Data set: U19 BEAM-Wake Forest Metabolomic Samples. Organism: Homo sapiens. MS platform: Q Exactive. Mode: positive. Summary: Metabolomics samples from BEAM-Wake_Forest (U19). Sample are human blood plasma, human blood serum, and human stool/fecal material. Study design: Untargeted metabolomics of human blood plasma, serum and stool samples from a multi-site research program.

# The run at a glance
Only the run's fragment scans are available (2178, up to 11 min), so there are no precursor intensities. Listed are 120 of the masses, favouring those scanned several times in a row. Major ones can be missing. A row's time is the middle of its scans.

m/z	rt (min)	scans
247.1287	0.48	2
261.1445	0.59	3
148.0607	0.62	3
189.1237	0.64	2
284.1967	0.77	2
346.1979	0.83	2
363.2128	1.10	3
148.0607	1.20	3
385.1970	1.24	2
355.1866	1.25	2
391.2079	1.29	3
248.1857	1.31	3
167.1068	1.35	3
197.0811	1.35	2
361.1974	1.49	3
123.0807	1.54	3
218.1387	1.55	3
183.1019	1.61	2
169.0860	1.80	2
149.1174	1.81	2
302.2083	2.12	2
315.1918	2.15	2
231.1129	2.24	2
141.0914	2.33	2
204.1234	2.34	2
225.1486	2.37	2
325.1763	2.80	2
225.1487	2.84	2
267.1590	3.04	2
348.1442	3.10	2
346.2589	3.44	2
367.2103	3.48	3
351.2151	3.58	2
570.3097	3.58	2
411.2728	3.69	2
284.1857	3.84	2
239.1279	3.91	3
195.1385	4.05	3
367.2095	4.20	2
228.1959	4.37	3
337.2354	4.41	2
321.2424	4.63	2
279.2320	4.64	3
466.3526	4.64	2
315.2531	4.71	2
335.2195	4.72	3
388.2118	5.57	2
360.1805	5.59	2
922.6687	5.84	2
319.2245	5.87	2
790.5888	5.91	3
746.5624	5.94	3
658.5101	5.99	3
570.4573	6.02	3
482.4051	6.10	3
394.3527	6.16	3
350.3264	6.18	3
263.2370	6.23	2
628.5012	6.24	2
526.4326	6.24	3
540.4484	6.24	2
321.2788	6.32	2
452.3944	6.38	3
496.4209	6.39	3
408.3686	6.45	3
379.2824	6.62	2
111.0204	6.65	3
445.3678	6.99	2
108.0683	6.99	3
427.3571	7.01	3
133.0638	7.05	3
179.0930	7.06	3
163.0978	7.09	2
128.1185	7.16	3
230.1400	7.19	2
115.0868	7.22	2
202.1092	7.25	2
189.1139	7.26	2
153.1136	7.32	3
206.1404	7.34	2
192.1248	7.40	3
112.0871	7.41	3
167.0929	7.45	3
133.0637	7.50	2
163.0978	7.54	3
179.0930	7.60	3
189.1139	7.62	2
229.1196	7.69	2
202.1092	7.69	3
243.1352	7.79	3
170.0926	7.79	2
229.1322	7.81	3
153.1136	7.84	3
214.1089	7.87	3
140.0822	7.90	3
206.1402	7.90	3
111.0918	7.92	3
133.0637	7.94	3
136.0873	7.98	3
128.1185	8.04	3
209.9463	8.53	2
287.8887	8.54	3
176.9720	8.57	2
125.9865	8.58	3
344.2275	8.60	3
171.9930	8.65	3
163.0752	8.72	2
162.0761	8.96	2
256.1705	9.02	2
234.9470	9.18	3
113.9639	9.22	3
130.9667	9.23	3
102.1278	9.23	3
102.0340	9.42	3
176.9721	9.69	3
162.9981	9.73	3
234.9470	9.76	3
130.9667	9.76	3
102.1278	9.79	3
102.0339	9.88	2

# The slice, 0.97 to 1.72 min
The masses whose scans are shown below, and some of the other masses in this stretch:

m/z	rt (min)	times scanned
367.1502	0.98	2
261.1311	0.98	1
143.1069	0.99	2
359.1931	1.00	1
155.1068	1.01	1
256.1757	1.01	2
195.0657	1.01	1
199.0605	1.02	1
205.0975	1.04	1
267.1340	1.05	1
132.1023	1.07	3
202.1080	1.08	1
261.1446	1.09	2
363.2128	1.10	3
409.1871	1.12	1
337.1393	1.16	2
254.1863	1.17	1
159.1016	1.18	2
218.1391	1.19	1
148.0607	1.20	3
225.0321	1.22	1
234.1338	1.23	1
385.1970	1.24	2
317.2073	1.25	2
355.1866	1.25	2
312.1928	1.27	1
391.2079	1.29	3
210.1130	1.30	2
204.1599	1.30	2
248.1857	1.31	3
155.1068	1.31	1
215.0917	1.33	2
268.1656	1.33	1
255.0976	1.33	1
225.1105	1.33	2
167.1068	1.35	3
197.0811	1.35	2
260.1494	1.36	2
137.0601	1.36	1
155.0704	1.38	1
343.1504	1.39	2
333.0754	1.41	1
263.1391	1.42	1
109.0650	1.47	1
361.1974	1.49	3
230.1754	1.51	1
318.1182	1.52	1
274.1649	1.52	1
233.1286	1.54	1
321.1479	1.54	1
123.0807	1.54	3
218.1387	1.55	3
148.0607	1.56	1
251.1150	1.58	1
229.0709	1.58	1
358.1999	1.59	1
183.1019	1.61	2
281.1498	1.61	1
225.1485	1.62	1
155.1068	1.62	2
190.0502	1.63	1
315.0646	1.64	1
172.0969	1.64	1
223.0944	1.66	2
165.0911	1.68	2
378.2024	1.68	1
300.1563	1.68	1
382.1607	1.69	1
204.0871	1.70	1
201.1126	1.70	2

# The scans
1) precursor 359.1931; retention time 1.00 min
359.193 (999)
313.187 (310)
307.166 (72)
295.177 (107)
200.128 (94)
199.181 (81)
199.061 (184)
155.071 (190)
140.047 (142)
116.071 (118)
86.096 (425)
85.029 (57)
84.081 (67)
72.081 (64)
Ion formula probably C15H27N4O6+. A better scan would help confirm this. Confidence 0.68.
Peaks:
359.193 C15H27N4O6+ (precursor)
313.187 C14H25N4O4+ (loss of CH2O2)
295.177 C14H23N4O3+ (loss of CH2O2 + H2O)
200.128 C10H18NO3+ (loss of C5H9N3O3)
199.181 C11H23N2O+ (loss of C4H4N2O5)
199.061 C9H11O5+ (loss of C6H16N4O)
155.071 C8H11O3+
140.047 C7H8O3+•
116.071 C5H10NO2+
86.096 C5H12N+
85.029 C4H5O2+
84.081 C5H10N+
72.081 C4H10N+

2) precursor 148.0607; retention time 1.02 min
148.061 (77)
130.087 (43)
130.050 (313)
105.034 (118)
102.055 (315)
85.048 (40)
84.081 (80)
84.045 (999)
Neutral formula C5H9NO4 ([M+H]+); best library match glutamic acid, SMILES NC(CCC(=O)O)C(=O)O. Isomers are not excluded. Belongs to Carboxylic acids and derivatives.
Peaks:
148.061 C5H10NO4+ (precursor)
130.050 C5H8NO3+ (loss of H2O)
102.055 C4H8NO2+ (loss of CH2O2)
84.045 C4H6NO+ (loss of CH2O2 + H2O)

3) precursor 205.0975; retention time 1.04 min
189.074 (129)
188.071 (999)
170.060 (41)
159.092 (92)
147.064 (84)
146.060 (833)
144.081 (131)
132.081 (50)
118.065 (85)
[M+H]+, C11H12N2O2, NC(Cc1c[nH]c2ccccc12)C(=O)O, Tryptophan [level 2] The spectrum does not separate it from O=C(O)CNCc1c[nH]c2ccccc12.
Peaks:
188.071 C11H10NO2+ (loss of NH3)
170.060 C11H8NO+ (loss of H2O + NH3)
159.092 C10H11N2+ (loss of CH2O2)
146.060 C9H8NO+ (loss of C2H5NO)
144.081 C10H10N+ (loss of CH3NO2)
132.081 C9H10N+ (loss of C2H3NO2)
118.065 C8H8N+ (loss of C3H5NO2)

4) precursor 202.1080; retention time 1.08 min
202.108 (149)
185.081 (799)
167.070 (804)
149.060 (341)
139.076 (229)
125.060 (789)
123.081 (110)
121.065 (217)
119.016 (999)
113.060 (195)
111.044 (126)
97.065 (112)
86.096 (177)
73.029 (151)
Likely formula C9H12O4 ([M+NH4]+, ion C9H16NO4+). Confidence 0.85.
Ranked candidates for C9H12O4 [M+NH4]+:
CC1(C2CCC(=O)O2)CCC(=O)O1 (in silico): 0.11
not listed: 0.89
Peaks:
202.108 C9H16NO4+ (precursor)
185.081 C9H13O4+ (loss of NH3)
167.070 C9H11O3+ (loss of H2O + NH3)
149.060 C9H9O2+ (loss of 2 H2O + NH3)
139.076 C8H11O2+ (loss of CH5NO2)
125.060 C7H9O2+ (loss of C2H7NO2)
123.081 C8H11O+ (loss of CH5NO3)
121.065 C8H9O+
113.060 C6H9O2+ (loss of C3H7NO2)
111.044 C6H7O2+ (loss of C3H9NO2)
97.065 C6H9O+ (loss of C3H7NO3)
73.029 C3H5O2+ (loss of C6H11NO2)

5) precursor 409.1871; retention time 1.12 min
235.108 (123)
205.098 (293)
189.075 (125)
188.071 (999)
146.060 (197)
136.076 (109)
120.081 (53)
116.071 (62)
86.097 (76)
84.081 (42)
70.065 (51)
Appears at about the same time as scan 3, and together they fit one molecule, C11H12N2O2, as [M+H]+ there and [2M+H]+ here. That would make the ion C22H25N4O4+.
Ranked candidates for C22H24N4O4 [M+H]+:
NCC(=O)NC(Cc1ccccc1)C(=O)NC(Cc1c[nH]c2ccccc12)C(=O)O: 0.33
NC(Cc1ccccc1)C(=O)NCC(=O)NC(Cc1c[nH]c2ccccc12)C(=O)O: 0.09
not listed: 0.58
Peaks:
235.108 C12H15N2O3+ (loss of C10H10N2O)
205.098 C11H13N2O2+
188.071 C11H10NO2+
146.060 C9H8NO+
136.076 C8H10NO+
120.081 C8H10N+
116.071 C5H10NO2+
86.097 C5H12N+
84.081 C5H10N+
70.065 C4H8N+

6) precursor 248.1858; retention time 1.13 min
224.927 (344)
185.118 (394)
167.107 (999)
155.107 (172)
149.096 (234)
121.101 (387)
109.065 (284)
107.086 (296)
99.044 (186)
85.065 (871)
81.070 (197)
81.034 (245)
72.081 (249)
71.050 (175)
Ion formula C12H26NO4+; adduct and structure open. Confidence 0.94.
Peaks:
185.118 C10H17O3+
167.107 C10H15O2+
155.107 C9H15O2+
149.096 C10H13O+
121.101 C9H13+
109.065 C7H9O+
107.086 C8H11+
99.044 C5H7O2+
85.065 C5H9O+ (loss of C7H17NO3)
81.070 C6H9+
81.034 C5H5O+
71.050 C4H7O+ (loss of C8H19NO3)

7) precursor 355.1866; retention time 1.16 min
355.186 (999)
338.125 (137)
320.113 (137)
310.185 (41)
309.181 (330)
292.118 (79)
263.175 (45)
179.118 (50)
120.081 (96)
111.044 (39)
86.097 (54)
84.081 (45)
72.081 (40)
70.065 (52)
Likely formula C17H26N2O6 ([M+H]+, ion C17H27N2O6+). Confidence 0.79.
Ranked candidates for C17H26N2O6 [M+H]+:
CC(C)CC(C(=O)O)N1CC2OC(C(=O)N3CCCCC3)C(O2)C1=O: 0.20
CC(C)CC1C(=O)N2CCCC2C2(O)OC(C(=O)O)(C(C)C)C(=O)N12: 0.15
not listed: 0.65
Peaks:
355.186 C17H27N2O6+ (precursor)
309.181 C16H25N2O4+ (loss of CH2O2)
292.118 C15H18NO5+
263.175 C15H23N2O2+ (loss of C2H4O4)
179.118 C10H15N2O+ (loss of C7H12O5)
120.081 C8H10N+
111.044 C6H7O2+
86.097 C5H12N+
84.081 C5H10N+
72.081 C4H10N+
70.065 C4H8N+

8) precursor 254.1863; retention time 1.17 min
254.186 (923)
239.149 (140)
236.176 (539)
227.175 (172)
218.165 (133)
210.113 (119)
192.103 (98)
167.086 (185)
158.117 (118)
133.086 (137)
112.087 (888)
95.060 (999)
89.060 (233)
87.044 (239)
Likely formula C13H23N3O2 ([M+H]+, ion C13H24N3O2+). Confidence 0.90.
Peaks:
254.186 C13H24N3O2+ (precursor)
236.176 C13H22N3O+ (loss of H2O)
227.175 C12H23N2O2+ (loss of HCN)
218.165 C13H20N3+ (loss of 2 H2O)
158.117 C8H16NO2+ (loss of C5H8N2)
112.087 C5H10N3+ (loss of C8H14O2)
95.060 C5H7N2+ (loss of C8H17NO2)
87.044 C4H7O2+ (loss of C9H17N3)

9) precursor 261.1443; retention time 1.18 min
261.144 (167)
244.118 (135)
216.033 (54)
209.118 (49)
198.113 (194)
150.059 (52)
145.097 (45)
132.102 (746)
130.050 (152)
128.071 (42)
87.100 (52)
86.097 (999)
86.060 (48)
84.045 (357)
Level 3: C11H20N2O5 | [M+H]+ | gamma-Glutamylleucine or isomer | CC(C)CC(NC(=O)CCC(N)C(=O)O)C(=O)O. Belongs to Organic acids and derivatives > Carboxylic acids and derivatives.
Peaks:
261.144 C11H21N2O5+ (precursor)
244.118 C11H18NO5+ (loss of NH3)
198.113 C10H16NO3+ (loss of CH5NO2)
132.102 C6H14NO2+ (loss of C5H7NO3)
130.050 C5H8NO3+ (loss of C6H13NO2)
86.097 C5H12N+ (loss of C6H9NO5)
86.060 C4H8NO+ (loss of C7H13NO4)
84.045 C4H6NO+ (loss of C7H15NO4)

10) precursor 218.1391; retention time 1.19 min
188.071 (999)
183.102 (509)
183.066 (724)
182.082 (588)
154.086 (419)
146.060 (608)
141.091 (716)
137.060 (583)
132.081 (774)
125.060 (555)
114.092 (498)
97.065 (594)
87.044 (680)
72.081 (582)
Ion formula C10H20NO4+; adduct and structure open. Confidence 1.00.
Peaks:
183.102 C10H15O3+ (loss of H2O + NH3)
154.086 C8H12NO2+
141.091 C8H13O2+ (loss of C2H7NO2)
137.060 C8H9O2+
125.060 C7H9O2+
97.065 C6H9O+ (loss of C4H11NO3)
87.044 C4H7O2+ (loss of C6H13NO2)

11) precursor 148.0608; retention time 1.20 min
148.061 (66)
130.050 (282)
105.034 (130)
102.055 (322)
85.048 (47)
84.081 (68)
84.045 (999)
[M+H]+ of glutamic acid (C5H9NO4); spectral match. NC(CCC(=O)O)C(=O)O.
Peaks:
148.061 C5H10NO4+ (precursor)
130.050 C5H8NO3+ (loss of H2O)
102.055 C4H8NO2+ (loss of CH2O2)
84.045 C4H6NO+ (loss of CH2O2 + H2O)

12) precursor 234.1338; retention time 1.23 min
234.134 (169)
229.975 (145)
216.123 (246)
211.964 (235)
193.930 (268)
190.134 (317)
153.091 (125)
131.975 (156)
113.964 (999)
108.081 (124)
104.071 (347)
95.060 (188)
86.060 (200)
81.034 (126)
Likely formula C10H19NO5 ([M+H]+, ion C10H20NO5+). Much of the strong signal is not assigned to this ion.

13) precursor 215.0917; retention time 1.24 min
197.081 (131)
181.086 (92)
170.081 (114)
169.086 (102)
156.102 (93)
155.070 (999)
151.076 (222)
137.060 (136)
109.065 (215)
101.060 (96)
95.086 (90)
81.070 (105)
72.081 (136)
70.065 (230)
Ion C10H15O5+; neutral C10H14O5, RDBE 4; structure open.
Peaks:
197.081 C10H13O4+ (loss of H2O)
169.086 C9H13O3+ (loss of CH2O2)
155.070 C8H11O3+ (loss of C2H4O2)
151.076 C9H11O2+ (loss of CH2O2 + H2O)
137.060 C8H9O2+ (loss of C2H6O3)
109.065 C7H9O+ (loss of C3H6O4)
101.060 C5H9O2+ (loss of C5H6O3)
95.086 C7H11+ (loss of C3H4O5)
81.070 C6H9+ (loss of C4H6O5)

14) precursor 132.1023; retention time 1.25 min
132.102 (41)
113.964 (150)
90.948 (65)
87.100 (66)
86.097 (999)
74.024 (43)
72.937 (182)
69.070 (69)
Likely formula C6H13NO2 ([M+H]+, ion C6H14NO2+). Confidence 0.98.
Ranked candidates for C6H13NO2 [M+H]+:
Leucine, CC(C)CC(N)C(=O)O: 0.22
Isoleucine, CCC(C)C(N)C(=O)O: 0.12
Norleucine, CCCCC(N)C(=O)O: 0.05
not listed: 0.61
Peaks:
132.102 C6H14NO2+ (precursor)
86.097 C5H12N+ (loss of CH2O2)
74.024 C2H4NO2+ (loss of C4H10)
69.070 C5H9+ (loss of CH5NO2)

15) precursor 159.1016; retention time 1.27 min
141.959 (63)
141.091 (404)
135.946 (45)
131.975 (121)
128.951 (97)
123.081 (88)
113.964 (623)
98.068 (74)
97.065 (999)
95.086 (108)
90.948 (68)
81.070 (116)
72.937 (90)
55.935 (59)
Likely formula C8H14O3 ([M+H]+, ion C8H15O3+). Confidence 0.95.
Peaks:
141.091 C8H13O2+ (loss of H2O)
123.081 C8H11O+ (loss of 2 H2O)
97.065 C6H9O+ (loss of C2H6O2)
95.086 C7H11+ (loss of CH2O2 + H2O)
81.070 C6H9+ (loss of C2H6O3)

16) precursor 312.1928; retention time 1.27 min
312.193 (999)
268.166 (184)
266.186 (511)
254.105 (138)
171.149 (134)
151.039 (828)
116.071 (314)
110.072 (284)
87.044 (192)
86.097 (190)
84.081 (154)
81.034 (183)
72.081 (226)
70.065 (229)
Likely formula C15H25N3O4 ([M+H]+, ion C15H26N3O4+). A better scan would help confirm this. Confidence 0.72.
Peaks:
312.193 C15H26N3O4+ (precursor)
268.166 C13H22N3O3+ (loss of C2H4O)
266.186 C14H24N3O2+ (loss of CH2O2)
171.149 C9H19N2O+ (loss of C6H7NO3)
151.039 C8H7O3+ (loss of C7H19N3O)
116.071 C5H10NO2+ (loss of C10H16N2O2)
110.072 C5H8N3+
87.044 C4H7O2+
86.097 C5H12N+
84.081 C5H10N+
81.034 C5H5O+
72.081 C4H10N+
70.065 C4H8N+

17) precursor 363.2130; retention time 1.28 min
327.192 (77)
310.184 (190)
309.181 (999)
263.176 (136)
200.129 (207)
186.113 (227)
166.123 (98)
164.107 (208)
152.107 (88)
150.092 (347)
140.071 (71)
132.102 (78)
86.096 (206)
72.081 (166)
Likely formula C16H30N2O7 ([M+H]+, ion C16H31N2O7+). Confidence 0.74.
Peaks:
327.192 C16H27N2O5+ (loss of 2 H2O)
309.181 C16H25N2O4+ (loss of 3 H2O)
263.176 C15H23N2O2+
200.129 C10H18NO3+ (loss of C6H13NO4)
186.113 C9H16NO3+ (loss of C7H15NO4)
166.123 C10H16NO+ (loss of C6H15NO6)
164.107 C10H14NO+
152.107 C9H14NO+
150.092 C9H12NO+
140.071 C7H10NO2+
132.102 C6H14NO2+
86.096 C5H12N+
72.081 C4H10N+

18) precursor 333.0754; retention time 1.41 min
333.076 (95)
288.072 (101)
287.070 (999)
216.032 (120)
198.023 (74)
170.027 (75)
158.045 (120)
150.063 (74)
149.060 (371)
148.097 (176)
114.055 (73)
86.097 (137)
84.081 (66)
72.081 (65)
Losses from the precursor: CH2O2 to 287.070. Candidate ion formulas, none certain: C12H17N2O7S+ 0.85. If right, neutral C12H16N2O7S, [M+H]+. Assuming C12H17N2O7S+: assigned product ions: 287.070 C11H15N2O5S+, 216.032 C8H10NO4S+, 198.023 C8H8NO3S+, 170.027 C7H8NO2S+, 158.045 C6H8NO4+, 149.060 C9H9O2+, 148.097 C6H14NO3+, 114.055 C5H8NO2+, 86.097 C5H12N+, 84.081 C5H10N+, 72.081 C4H10N+. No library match.

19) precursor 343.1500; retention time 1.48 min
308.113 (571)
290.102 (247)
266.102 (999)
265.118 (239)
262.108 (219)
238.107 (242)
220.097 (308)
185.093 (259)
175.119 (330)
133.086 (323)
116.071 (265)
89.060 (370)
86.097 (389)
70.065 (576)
Ion formula probably C15H23N2O7+. The call may need more than this one scan. Confidence 0.67.
Peaks:
308.113 C15H18NO6+ (loss of H2O + NH3)
290.102 C15H16NO5+ (loss of 2 H2O + NH3)
266.102 C13H16NO5+ (loss of C2H7NO2)
265.118 C13H17N2O4+ (loss of C2H6O3)
262.108 C14H16NO4+
238.107 C12H16NO4+ (loss of C3H7NO3)
220.097 C12H14NO3+ (loss of C3H9NO4)
185.093 C8H13N2O3+ (loss of C7H10O4)
133.086 C6H13O3+
116.071 C5H10NO2+
89.060 C4H9O2+
86.097 C5H12N+
70.065 C4H8N+

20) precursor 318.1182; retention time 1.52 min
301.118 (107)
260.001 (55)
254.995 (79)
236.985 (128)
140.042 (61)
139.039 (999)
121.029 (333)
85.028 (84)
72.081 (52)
Tentatively Benzoic acid + 1O, O-Hex, O=C(O)c1ccc(OC2OC(CO)C(O)C(O)C2O)cc1 or a related isomer (C13H16O8, [M+NH4]+). Confidence 0.59.
Ranked candidates for C13H16O8 [M+NH4]+:
Benzoic acid + 1O, O-Hex, O=C(O)c1ccc(OC2OC(CO)C(O)C(O)C2O)cc1: 0.14
glucosyl salicylate, O=C(OC1OC(CO)C(O)C(O)C1O)c1ccccc1O: 0.04
1-(4-Hydroxybenzoyl)glucose, O=C(OC1OC(CO)C(O)C(O)C1O)c1ccc(O)cc1: 0.04
not listed: 0.78
Peaks:
139.039 C7H7O3+ (loss of C6H13NO5)
121.029 C7H5O2+ (loss of C6H15NO6)
85.028 C4H5O2+

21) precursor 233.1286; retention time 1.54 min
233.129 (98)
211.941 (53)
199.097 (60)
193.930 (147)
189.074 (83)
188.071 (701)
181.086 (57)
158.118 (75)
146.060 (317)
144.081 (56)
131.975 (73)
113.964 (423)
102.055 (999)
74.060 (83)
[M+H]+ of C13H16N2O2; best candidate, uncertain: 2-(dimethylamino)-3-(1H-indol-3-yl)propanoic acid, CN(C)C(Cc1c[nH]c2ccccc12)C(=O)O. Confidence 0.69. Class: Indoles and derivatives.
Ranked candidates for C13H16N2O2 [M+H]+:
2-(dimethylamino)-3-(1H-indol-3-yl)propanoic acid, CN(C)C(Cc1c[nH]c2ccccc12)C(=O)O: 0.69
not listed: 0.31
Peaks:
233.129 C13H17N2O2+ (precursor)
188.071 C11H10NO2+ (loss of C2H7N)
146.060 C9H8NO+ (loss of C4H9NO)
144.081 C10H10N+ (loss of C3H7NO2)
102.055 C4H8NO2+ (loss of C9H9N)
74.060 C3H8NO+ (loss of C10H9NO)

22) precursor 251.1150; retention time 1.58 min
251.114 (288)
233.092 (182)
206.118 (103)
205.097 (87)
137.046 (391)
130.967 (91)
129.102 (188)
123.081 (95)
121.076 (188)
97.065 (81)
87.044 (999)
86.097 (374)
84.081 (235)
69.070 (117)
Fragments with one fitting formula: 137.046 C5H5N4O+, 129.102 C6H13N2O+, 123.081 C8H11O+, 121.076 C7H9N2+, 97.065 C6H9O+, 87.044 C4H7O2+, 86.097 C5H12N+, 84.081 C5H10N+, 69.070 C5H9+. Possible markers: 86.097 (leucine or isoleucine immonium), 84.081 (lysine or pipecolate immonium). No formula scored well. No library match.

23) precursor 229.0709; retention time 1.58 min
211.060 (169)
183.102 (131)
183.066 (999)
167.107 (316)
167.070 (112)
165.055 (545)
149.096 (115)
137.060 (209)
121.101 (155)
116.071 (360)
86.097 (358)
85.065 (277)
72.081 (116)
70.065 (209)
Losses from the precursor: H2O to 211.060, CH2O2 to 183.066, CH2O2 + H2O to 165.055. Fragments with one fitting formula: 167.070 C9H11O3+, 137.060 C8H9O2+, 85.065 C5H9O+, 70.065 C4H8N+. Possible markers: 70.065 (proline immonium). No formula scored well. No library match.

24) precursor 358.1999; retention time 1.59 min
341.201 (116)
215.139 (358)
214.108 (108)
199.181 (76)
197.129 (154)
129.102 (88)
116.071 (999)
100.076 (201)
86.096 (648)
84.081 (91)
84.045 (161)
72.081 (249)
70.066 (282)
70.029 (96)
Fragments with one fitting formula: 129.102 C6H13N2O+, 116.071 C5H10NO2+, 100.076 C5H10NO+, 86.096 C5H12N+, 84.081 C5H10N+, 84.045 C4H6NO+, 72.081 C4H10N+, 70.066 C4H8N+, 70.029 C3H4NO+. Possible markers: 86.096 (leucine or isoleucine immonium), 84.045 (glutamate or glutamine fragment), 70.066 (proline immonium). No formula scored well. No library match.

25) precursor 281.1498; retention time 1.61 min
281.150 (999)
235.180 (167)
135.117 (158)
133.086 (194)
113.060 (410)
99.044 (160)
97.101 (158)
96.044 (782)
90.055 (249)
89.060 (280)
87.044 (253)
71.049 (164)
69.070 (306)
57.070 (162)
Ion formula probably C14H21N2O4+. A better scan would help confirm this. Confidence 0.70.
Peaks:
281.150 C14H21N2O4+ (precursor)
135.117 C10H15+ (loss of C4H6N2O4)
113.060 C6H9O2+ (loss of C8H12N2O2)
99.044 C5H7O2+ (loss of C9H14N2O2)
97.101 C7H13+ (loss of C7H8N2O4)
96.044 C5H6NO+ (loss of C9H15NO3)
90.055 C3H8NO2+ (loss of C11H13NO2)
87.044 C4H7O2+ (loss of C10H14N2O2)
71.049 C4H7O+
69.070 C5H9+
57.070 C4H9+

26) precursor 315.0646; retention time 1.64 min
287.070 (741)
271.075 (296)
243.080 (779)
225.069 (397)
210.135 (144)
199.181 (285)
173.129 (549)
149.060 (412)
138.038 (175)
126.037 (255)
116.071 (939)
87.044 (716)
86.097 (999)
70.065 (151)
Likely formula C12H14N2O6S ([M+H]+, ion C12H15N2O6S+). Confidence 0.80.
Peaks:
287.070 C11H15N2O5S+ (loss of CO)
271.075 C11H15N2O4S+ (loss of CO2)
243.080 C10H15N2O3S+ (loss of C2O3)
225.069 C10H13N2O2S+ (loss of C2H2O4)
149.060 C9H9O2+ (loss of C3H6N2O4S)
138.038 C7H8NS+ (loss of C5H7NO6)
126.037 C6H8NS+ (loss of C6H7NO6)
116.071 C5H10NO2+ (loss of C7H5NO4S)
87.044 C4H7O2+
70.065 C4H8N+

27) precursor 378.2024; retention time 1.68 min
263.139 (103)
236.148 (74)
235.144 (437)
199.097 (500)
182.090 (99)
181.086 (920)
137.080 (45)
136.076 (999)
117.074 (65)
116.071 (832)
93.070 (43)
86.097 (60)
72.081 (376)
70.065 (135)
Tentatively Tyr-Val-Pro, CC(C)C(NC(=O)C(N)Cc1ccc(O)cc1)C(=O)N1CCCC1C(=O)O or a related isomer (C19H27N3O5, [M+H]+). Confidence 0.53. Class: Carboxylic acids and derivatives.
Peaks:
263.139 C14H19N2O3+ (loss of C5H9NO2)
235.144 C13H19N2O2+ (loss of C6H9NO3)
199.097 C10H15O4+ (loss of C9H13N3O)
181.086 C10H13O3+ (loss of C9H15N3O2)
136.076 C8H10NO+
116.071 C5H10NO2+
93.070 C7H9+
86.097 C5H12N+
72.081 C4H10N+
70.065 C4H8N+

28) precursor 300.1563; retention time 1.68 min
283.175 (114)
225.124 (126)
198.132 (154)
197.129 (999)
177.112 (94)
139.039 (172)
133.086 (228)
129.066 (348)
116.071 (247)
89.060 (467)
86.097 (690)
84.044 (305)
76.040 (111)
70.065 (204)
Likely formula C13H21N3O5 ([M+H]+, ion C13H22N3O5+). Confidence 0.77.
Peaks:
225.124 C11H17N2O3+ (loss of C2H5NO2)
197.129 C10H17N2O2+ (loss of C3H5NO3)
177.112 C8H17O4+ (loss of C5H5N3O)
139.039 C7H7O3+ (loss of C6H15N3O2)
133.086 C6H13O3+ (loss of C7H9N3O2)
129.066 C5H9N2O2+ (loss of C8H13NO3)
116.071 C5H10NO2+ (loss of C8H12N2O3)
89.060 C4H9O2+
86.097 C5H12N+
84.044 C4H6NO+
76.040 C2H6NO2+
70.065 C4H8N+

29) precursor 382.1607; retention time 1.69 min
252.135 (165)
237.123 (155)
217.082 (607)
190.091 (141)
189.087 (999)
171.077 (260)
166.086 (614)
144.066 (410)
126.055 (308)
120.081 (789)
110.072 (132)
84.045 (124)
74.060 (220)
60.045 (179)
Likely Ser-Glu-Phe, NC(CO)C(=O)NC(CCC(=O)O)C(=O)NC(Cc1ccccc1)C(=O)O or a close isomer (C17H23N3O7, [M+H]+). Confidence 0.71.
Peaks:
252.135 C12H18N3O3+ (loss of C5H6O4)
237.123 C12H17N2O3+ (loss of C5H7NO4)
217.082 C8H13N2O5+ (loss of C9H11NO2)
189.087 C7H13N2O4+ (loss of C10H11NO3)
171.077 C7H11N2O3+
166.086 C9H12NO2+
144.066 C6H10NO3+
126.055 C6H8NO2+
120.081 C8H10N+
110.072 C5H8N3+
84.045 C4H6NO+
74.060 C3H8NO+
60.045 C2H6NO+

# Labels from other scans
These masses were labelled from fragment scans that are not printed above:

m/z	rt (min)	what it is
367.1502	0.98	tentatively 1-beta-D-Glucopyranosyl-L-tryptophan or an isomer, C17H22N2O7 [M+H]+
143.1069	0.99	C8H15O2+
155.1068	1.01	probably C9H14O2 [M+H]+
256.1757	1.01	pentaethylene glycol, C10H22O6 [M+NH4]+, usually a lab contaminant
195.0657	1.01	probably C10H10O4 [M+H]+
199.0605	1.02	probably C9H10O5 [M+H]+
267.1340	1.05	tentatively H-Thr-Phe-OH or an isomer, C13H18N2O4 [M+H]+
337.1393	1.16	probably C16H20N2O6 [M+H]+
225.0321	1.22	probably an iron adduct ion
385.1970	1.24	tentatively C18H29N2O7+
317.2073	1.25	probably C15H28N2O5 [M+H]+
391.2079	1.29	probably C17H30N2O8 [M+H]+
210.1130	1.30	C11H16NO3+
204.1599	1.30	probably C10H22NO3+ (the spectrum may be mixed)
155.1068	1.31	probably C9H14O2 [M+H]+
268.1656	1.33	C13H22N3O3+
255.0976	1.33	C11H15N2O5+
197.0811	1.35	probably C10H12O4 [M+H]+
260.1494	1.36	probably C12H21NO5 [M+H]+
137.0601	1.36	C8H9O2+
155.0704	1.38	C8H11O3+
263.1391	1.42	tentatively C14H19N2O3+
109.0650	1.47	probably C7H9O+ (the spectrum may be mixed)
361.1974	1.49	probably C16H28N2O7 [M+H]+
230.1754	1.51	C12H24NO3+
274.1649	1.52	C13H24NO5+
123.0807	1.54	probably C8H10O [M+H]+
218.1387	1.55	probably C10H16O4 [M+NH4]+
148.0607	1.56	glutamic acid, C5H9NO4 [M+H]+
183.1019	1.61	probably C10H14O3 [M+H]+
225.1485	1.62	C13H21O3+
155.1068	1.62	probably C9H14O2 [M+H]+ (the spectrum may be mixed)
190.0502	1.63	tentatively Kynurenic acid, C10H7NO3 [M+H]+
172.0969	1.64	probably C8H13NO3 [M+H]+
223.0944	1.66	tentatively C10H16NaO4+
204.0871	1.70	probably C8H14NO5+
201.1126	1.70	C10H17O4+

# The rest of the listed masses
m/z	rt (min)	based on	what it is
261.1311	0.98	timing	probably [M+Na]+ of the molecule that gives 256.1757 (pentaethylene glycol), usually a lab contaminant
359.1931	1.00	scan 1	tentatively C15H27N4O6+
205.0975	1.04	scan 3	putatively Tryptophan or an isomer, C11H12N2O2 [M+H]+
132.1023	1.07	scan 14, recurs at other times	probably C6H13NO2 [M+H]+ (perhaps background, or a peak's tail)
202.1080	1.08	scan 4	probably C9H12O4 [M+NH4]+
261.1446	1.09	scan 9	tentatively gamma-Glutamylleucine or an isomer, C11H20N2O5 [M+H]+
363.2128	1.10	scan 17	probably C16H30N2O7 [M+H]+
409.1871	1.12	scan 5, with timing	probably [2M+H]+ of the molecule that gives 205.0975 (putatively Tryptophan or an isomer)
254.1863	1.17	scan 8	probably C13H23N3O2 [M+H]+
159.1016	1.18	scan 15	probably C8H14O3 [M+H]+
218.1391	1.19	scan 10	C10H20NO4+
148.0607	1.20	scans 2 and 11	putatively glutamic acid, C5H9NO4 [M+H]+
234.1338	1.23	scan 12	probably C10H19NO5 [M+H]+ (the spectrum may be mixed)
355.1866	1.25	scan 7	probably C17H26N2O6 [M+H]+
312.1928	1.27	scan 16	probably C15H25N3O4 [M+H]+
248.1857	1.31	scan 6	C12H26NO4+
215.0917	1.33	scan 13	C10H15O5+
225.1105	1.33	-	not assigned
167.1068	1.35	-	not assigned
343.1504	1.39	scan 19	tentatively C15H23N2O7+
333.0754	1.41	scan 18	not assigned
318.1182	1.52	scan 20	tentatively Benzoic acid + 1O, O-Hex or an isomer, C13H16O8 [M+NH4]+
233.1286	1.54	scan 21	tentatively 2-(dimethylamino)-3-(1H-indol-3-yl)propanoic acid, C13H16N2O2 [M+H]+
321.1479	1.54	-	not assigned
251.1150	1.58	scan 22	not assigned
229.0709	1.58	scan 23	not assigned
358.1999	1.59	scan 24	not assigned
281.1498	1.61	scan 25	tentatively C14H21N2O4+
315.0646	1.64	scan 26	probably C12H14N2O6S [M+H]+
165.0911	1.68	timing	probably [M+H-H2O]+ of the molecule that gives 183.1019 (C10H14O3)
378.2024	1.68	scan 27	tentatively Tyr-Val-Pro or an isomer, C19H27N3O5 [M+H]+
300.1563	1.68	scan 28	probably C13H21N3O5 [M+H]+
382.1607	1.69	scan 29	likely Ser-Glu-Phe or an isomer, C17H23N3O7 [M+H]+

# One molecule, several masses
- At 1.01 min, 2 masses probably come from one molecule, pentaethylene glycol (C10H22O6), usually a lab contaminant: 256.1757 [M+NH4]+ and 261.1311 [M+Na]+.
- At 1.04 min, 2 masses probably come from one molecule, putatively Tryptophan or an isomer (C11H12N2O2): 205.0975 [M+H]+ and 409.1871 [2M+H]+.
- At 1.61 min, 2 masses probably come from one molecule, C10H14O3: 183.1019 [M+H]+ and 165.0911 [M+H-H2O]+.